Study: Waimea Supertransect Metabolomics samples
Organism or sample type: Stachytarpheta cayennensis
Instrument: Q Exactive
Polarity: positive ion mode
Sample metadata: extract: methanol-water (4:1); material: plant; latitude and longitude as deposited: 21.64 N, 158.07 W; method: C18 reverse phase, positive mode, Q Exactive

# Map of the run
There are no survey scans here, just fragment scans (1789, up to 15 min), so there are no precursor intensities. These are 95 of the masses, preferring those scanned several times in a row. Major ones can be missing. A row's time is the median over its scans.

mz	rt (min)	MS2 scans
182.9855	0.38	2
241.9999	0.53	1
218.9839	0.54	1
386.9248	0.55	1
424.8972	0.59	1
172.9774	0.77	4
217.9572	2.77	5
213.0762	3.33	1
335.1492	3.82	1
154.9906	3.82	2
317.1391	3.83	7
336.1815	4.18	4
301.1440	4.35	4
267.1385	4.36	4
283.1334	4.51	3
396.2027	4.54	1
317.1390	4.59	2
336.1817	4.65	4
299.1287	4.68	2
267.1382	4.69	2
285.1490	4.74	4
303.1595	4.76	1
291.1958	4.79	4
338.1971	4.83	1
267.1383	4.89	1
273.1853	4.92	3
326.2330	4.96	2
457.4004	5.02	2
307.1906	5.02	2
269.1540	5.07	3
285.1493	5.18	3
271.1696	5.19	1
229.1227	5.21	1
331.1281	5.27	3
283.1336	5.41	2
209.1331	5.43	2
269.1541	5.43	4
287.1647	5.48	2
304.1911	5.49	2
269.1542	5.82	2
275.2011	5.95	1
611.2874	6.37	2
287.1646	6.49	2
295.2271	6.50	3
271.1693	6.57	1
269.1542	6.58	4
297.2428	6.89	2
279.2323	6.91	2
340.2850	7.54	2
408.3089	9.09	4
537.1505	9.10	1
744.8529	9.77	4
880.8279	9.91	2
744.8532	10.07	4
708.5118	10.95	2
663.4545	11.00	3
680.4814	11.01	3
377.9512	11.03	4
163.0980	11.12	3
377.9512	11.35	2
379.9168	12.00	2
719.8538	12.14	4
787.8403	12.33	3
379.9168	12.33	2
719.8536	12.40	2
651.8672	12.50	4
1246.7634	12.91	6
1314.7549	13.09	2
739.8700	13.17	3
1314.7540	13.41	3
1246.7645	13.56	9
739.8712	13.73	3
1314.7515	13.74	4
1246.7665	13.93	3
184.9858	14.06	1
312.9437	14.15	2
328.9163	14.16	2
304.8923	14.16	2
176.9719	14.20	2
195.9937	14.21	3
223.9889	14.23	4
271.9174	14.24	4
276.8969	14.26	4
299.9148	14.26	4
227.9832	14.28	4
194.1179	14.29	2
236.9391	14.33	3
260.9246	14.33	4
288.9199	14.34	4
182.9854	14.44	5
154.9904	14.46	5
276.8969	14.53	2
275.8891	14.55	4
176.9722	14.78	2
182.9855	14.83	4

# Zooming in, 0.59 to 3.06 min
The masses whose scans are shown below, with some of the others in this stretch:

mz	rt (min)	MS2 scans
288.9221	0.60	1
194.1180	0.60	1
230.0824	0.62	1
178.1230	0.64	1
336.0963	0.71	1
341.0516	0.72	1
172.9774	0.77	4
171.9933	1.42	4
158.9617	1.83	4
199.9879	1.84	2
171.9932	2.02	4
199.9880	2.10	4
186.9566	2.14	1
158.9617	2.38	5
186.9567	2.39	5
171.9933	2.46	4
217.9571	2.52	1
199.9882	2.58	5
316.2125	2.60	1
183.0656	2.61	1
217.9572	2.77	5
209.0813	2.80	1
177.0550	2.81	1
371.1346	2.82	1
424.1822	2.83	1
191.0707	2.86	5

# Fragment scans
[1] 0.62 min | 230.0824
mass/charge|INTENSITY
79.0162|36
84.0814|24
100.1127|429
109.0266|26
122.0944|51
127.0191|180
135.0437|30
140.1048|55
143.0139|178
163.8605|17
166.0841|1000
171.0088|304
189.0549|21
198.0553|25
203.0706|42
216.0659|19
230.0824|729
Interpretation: C8H17NNaO3S+; most likely C8H17NO3S as [M+Na]+. No structure assigned. Likely class: Carboxylic acids and derivatives.
Peak assignments: 100.1127 = C6H14N+; 122.0944 = C6H13NNa+; 127.0191 = C4H8NaOS+; 140.1048 = C6H15NNaO+ (C2H2O2S lost); 143.0139 = C4H8NaO2S+ (C4H9NO lost); 166.0841 = C7H13NNaO2+ (CH4OS lost); 171.0088 = C5H8NaO3S+ (C3H9N lost); 230.0824 = C8H17NNaO3S+ (precursor)

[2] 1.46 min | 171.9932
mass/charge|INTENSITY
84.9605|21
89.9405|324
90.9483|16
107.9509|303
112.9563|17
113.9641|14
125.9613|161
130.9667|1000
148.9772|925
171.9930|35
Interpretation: Reads as inorganic or metal-containing ion.

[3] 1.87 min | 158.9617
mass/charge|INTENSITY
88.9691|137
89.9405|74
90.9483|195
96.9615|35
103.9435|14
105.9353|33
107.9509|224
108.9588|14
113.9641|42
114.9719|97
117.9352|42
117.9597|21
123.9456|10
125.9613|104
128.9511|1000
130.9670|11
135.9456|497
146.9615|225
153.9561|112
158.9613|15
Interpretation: Reads as salt cluster ion.

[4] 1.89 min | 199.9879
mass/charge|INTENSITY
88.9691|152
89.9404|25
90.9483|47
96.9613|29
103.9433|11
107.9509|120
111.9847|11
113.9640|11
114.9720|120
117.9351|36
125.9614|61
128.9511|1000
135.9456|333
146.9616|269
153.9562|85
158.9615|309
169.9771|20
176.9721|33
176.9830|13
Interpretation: Reads as inorganic or metal-containing ion.

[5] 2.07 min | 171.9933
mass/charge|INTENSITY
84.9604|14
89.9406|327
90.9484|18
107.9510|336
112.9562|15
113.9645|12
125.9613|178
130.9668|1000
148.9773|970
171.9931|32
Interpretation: Reads as inorganic or metal-containing ion.

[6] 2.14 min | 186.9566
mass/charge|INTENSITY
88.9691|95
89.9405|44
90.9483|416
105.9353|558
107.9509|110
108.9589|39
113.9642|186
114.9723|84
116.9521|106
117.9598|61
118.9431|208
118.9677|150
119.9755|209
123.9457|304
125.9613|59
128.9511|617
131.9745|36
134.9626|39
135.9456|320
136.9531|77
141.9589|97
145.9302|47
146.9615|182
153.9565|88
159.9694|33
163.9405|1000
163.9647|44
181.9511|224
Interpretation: Reads as inorganic or metal-containing ion.

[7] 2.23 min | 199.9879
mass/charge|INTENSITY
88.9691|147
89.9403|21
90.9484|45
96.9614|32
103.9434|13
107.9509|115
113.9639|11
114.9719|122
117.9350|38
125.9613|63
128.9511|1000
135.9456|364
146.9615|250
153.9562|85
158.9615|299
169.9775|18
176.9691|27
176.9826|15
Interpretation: Reads as inorganic or metal-containing ion.

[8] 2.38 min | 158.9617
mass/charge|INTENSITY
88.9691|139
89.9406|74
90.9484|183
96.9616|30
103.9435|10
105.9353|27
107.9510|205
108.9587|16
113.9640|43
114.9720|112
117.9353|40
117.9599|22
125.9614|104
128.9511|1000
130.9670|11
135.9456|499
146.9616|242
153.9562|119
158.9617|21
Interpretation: Reads as salt cluster ion.

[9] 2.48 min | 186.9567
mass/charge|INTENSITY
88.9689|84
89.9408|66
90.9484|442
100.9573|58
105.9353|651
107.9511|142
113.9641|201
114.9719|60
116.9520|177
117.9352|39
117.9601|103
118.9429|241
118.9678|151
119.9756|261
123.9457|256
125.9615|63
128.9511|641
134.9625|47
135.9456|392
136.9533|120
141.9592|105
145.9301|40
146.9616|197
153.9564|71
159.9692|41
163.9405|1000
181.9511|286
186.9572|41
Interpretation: Reads as inorganic or metal-containing ion.

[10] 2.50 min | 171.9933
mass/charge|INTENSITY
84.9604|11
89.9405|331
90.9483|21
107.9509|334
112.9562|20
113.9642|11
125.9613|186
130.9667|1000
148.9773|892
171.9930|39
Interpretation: Reads as inorganic or metal-containing ion.

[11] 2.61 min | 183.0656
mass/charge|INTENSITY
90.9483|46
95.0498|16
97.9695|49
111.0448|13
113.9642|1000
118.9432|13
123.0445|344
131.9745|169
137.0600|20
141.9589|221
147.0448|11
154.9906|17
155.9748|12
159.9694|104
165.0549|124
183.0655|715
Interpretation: C9H11O4+; most likely C9H10O4 as [M+H]+. No structure assigned. Much of the strong signal is not assigned to this ion.

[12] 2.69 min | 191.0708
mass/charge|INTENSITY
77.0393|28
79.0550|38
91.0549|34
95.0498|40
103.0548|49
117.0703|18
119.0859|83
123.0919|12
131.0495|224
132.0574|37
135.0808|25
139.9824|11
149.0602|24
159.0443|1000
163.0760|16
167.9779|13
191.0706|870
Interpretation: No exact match. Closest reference: Sinapyl alcohol, COc1cc(C=CCO)cc(OC)c1O ([M+H-H2O]+ 193.0859), shifted by -2.0157 (-H2). (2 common, 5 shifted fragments) Ion formula C11H11O3+. The formula is firmer than the structure.
Peak assignments: 77.0393 = C6H5+; 79.0550 = C6H7+; 91.0549 = C7H7+; 95.0498 = C6H7O+ (C5H4O2 lost); 103.0548 = C8H7+ (C3H4O3 lost); 117.0703 = C9H9+ (C2H2O3 lost); 119.0859 = C9H11+ (C2O3 lost); 131.0495 = C9H7O+ (C2H4O2 lost); 135.0808 = C9H11O+ (C2O2 lost); 149.0602 = C9H9O2+ (C2H2O lost); 159.0443 = C10H7O2+ (CH4O lost); 163.0760 = C10H11O2+ (CO lost); 191.0706 = C11H11O3+ (precursor)

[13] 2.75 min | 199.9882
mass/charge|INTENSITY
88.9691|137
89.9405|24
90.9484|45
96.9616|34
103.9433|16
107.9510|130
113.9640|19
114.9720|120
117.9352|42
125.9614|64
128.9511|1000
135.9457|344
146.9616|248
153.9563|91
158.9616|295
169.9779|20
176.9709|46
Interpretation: Reads as inorganic or metal-containing ion.

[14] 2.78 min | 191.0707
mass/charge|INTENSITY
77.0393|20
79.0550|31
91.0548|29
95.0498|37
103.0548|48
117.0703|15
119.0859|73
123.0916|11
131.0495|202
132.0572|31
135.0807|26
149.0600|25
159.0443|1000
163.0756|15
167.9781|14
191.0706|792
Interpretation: Level 3: related to the [M+H-H2O]+ ion of Sinapyl alcohol, COc1cc(C=CCO)cc(OC)c1O, with -H2 (-2.0157 Da). (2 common, 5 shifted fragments) That gives C11H11O3+. Treat the relationship as a lead only.
Peak assignments: 77.0393 = C6H5+; 79.0550 = C6H7+; 91.0548 = C7H7+; 95.0498 = C6H7O+ (C5H4O2 lost); 103.0548 = C8H7+ (C3H4O3 lost); 117.0703 = C9H9+ (C2H2O3 lost); 119.0859 = C9H11+ (C2O3 lost); 131.0495 = C9H7O+ (C2H4O2 lost); 135.0807 = C9H11O+ (C2O2 lost); 149.0600 = C9H9O2+ (C2H2O lost); 159.0443 = C10H7O2+ (CH4O lost); 163.0756 = C10H11O2+ (CO lost); 191.0706 = C11H11O3+ (precursor)

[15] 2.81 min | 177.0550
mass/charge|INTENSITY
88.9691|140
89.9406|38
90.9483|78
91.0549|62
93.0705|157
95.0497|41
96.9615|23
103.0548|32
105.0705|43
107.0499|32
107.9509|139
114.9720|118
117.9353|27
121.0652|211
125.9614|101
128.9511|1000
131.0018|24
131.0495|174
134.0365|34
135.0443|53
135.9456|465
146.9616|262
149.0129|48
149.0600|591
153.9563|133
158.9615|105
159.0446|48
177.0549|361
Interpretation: Ion formula probably C10H9O3+. Much of the strong signal is not assigned to this ion.

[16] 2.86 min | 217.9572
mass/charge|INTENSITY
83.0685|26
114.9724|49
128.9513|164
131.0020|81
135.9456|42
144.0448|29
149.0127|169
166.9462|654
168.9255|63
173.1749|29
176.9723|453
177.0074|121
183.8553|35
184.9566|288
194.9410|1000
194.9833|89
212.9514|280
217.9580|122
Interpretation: Reads as inorganic or metal-containing ion.

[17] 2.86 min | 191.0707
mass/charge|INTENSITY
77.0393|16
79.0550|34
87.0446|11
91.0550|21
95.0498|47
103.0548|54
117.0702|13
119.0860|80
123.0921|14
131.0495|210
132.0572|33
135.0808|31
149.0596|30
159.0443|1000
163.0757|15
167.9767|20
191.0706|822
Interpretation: Level 3: related to the [M+H-H2O]+ ion of Sinapyl alcohol, COc1cc(C=CCO)cc(OC)c1O, with -H2 (-2.0157 Da). 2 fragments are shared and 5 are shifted. That gives C11H11O3+. The link is tentative.
Peak assignments: 77.0393 = C6H5+; 79.0550 = C6H7+; 91.0550 = C7H7+; 95.0498 = C6H7O+ (C5H4O2 lost); 103.0548 = C8H7+ (C3H4O3 lost); 117.0702 = C9H9+ (C2H2O3 lost); 119.0860 = C9H11+ (C2O3 lost); 131.0495 = C9H7O+ (C2H4O2 lost); 135.0808 = C9H11O+ (C2O2 lost); 149.0596 = C9H9O2+ (C2H2O lost); 159.0443 = C10H7O2+ (CH4O lost); 163.0757 = C10H11O2+ (CO lost); 191.0706 = C11H11O3+ (precursor)

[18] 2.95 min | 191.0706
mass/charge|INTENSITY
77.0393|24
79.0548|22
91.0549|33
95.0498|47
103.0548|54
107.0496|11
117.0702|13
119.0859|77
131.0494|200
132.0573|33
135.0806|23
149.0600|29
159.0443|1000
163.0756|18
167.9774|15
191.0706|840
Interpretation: The ion is C11H11O3+.
Peak assignments: 95.0498 = C6H7O+ (C5H4O2 lost); 103.0548 = C8H7+ (C3H4O3 lost); 119.0859 = C9H11+ (C2O3 lost); 131.0494 = C9H7O+ (C2H4O2 lost); 159.0443 = C10H7O2+ (CH4O lost); 191.0706 = C11H11O3+ (precursor)

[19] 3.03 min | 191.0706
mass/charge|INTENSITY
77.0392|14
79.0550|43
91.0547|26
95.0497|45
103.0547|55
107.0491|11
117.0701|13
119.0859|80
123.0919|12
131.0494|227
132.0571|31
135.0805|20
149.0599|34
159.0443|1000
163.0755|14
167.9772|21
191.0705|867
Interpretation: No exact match. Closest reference: Sinapyl alcohol, COc1cc(C=CCO)cc(OC)c1O ([M+H-H2O]+ 193.0859), shifted by -2.0157 (-H2). 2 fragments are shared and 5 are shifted. Ion formula C11H11O3+. The scaffold is a hypothesis.
Peak assignments: 77.0392 = C6H5+; 79.0550 = C6H7+; 91.0547 = C7H7+; 95.0497 = C6H7O+ (C5H4O2 lost); 103.0547 = C8H7+ (C3H4O3 lost); 107.0491 = C7H7O+ (C4H4O2 lost); 117.0701 = C9H9+ (C2H2O3 lost); 119.0859 = C9H11+ (C2O3 lost); 131.0494 = C9H7O+ (C2H4O2 lost); 135.0805 = C9H11O+ (C2O2 lost); 149.0599 = C9H9O2+ (C2H2O lost); 159.0443 = C10H7O2+ (CH4O lost); 163.0755 = C10H11O2+ (CO lost); 191.0705 = C11H11O3+ (precursor)

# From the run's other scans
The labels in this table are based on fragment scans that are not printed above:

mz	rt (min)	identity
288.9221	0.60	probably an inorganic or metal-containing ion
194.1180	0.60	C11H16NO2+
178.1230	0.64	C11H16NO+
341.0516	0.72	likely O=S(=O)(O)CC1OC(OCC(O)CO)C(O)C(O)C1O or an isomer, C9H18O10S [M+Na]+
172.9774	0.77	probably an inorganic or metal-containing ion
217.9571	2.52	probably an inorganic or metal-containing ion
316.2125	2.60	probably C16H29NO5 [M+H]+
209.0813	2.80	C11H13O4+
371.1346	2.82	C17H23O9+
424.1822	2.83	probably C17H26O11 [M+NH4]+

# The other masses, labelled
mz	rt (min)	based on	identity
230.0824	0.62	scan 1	probably C8H17NO3S [M+Na]+
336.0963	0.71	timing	probably [M+NH4]+ of the molecule that gives 341.0516 (likely O=S(=O)(O)CC1OC(OCC(O)CO)C(O)C(O)C1O or an isomer)
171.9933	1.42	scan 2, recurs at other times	probably an inorganic or metal-containing ion (perhaps background, or a peak's tail)
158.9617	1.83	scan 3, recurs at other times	probably a salt cluster ion (perhaps background, or a peak's tail)
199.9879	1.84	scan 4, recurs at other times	probably an inorganic or metal-containing ion (perhaps background, or a peak's tail)
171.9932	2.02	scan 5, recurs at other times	probably an inorganic or metal-containing ion (perhaps background, or a peak's tail)
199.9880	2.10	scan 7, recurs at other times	probably an inorganic or metal-containing ion (perhaps background, or a peak's tail)
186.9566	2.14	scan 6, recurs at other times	probably an inorganic or metal-containing ion (perhaps background, or a peak's tail)
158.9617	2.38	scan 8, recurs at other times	probably a salt cluster ion (perhaps background, or a peak's tail)
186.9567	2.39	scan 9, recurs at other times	probably an inorganic or metal-containing ion (perhaps background, or a peak's tail)
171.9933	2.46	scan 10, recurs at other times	probably an inorganic or metal-containing ion (perhaps background, or a peak's tail)
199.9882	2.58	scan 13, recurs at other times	probably an inorganic or metal-containing ion (perhaps background, or a peak's tail)
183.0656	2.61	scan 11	probably C9H10O4 [M+H]+ (the spectrum may be mixed)
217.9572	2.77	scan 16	probably an inorganic or metal-containing ion
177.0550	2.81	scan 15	tentatively C10H9O3+ (the spectrum may be mixed)
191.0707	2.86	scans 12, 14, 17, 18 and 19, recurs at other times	C11H11O3+ (perhaps background, or a peak's tail)

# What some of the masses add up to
- At 0.72 min, 2 masses probably come from one molecule, likely O=S(=O)(O)CC1OC(OCC(O)CO)C(O)C(O)C1O or an isomer (C9H18O10S): 341.0516 [M+Na]+ and 336.0963 [M+NH4]+.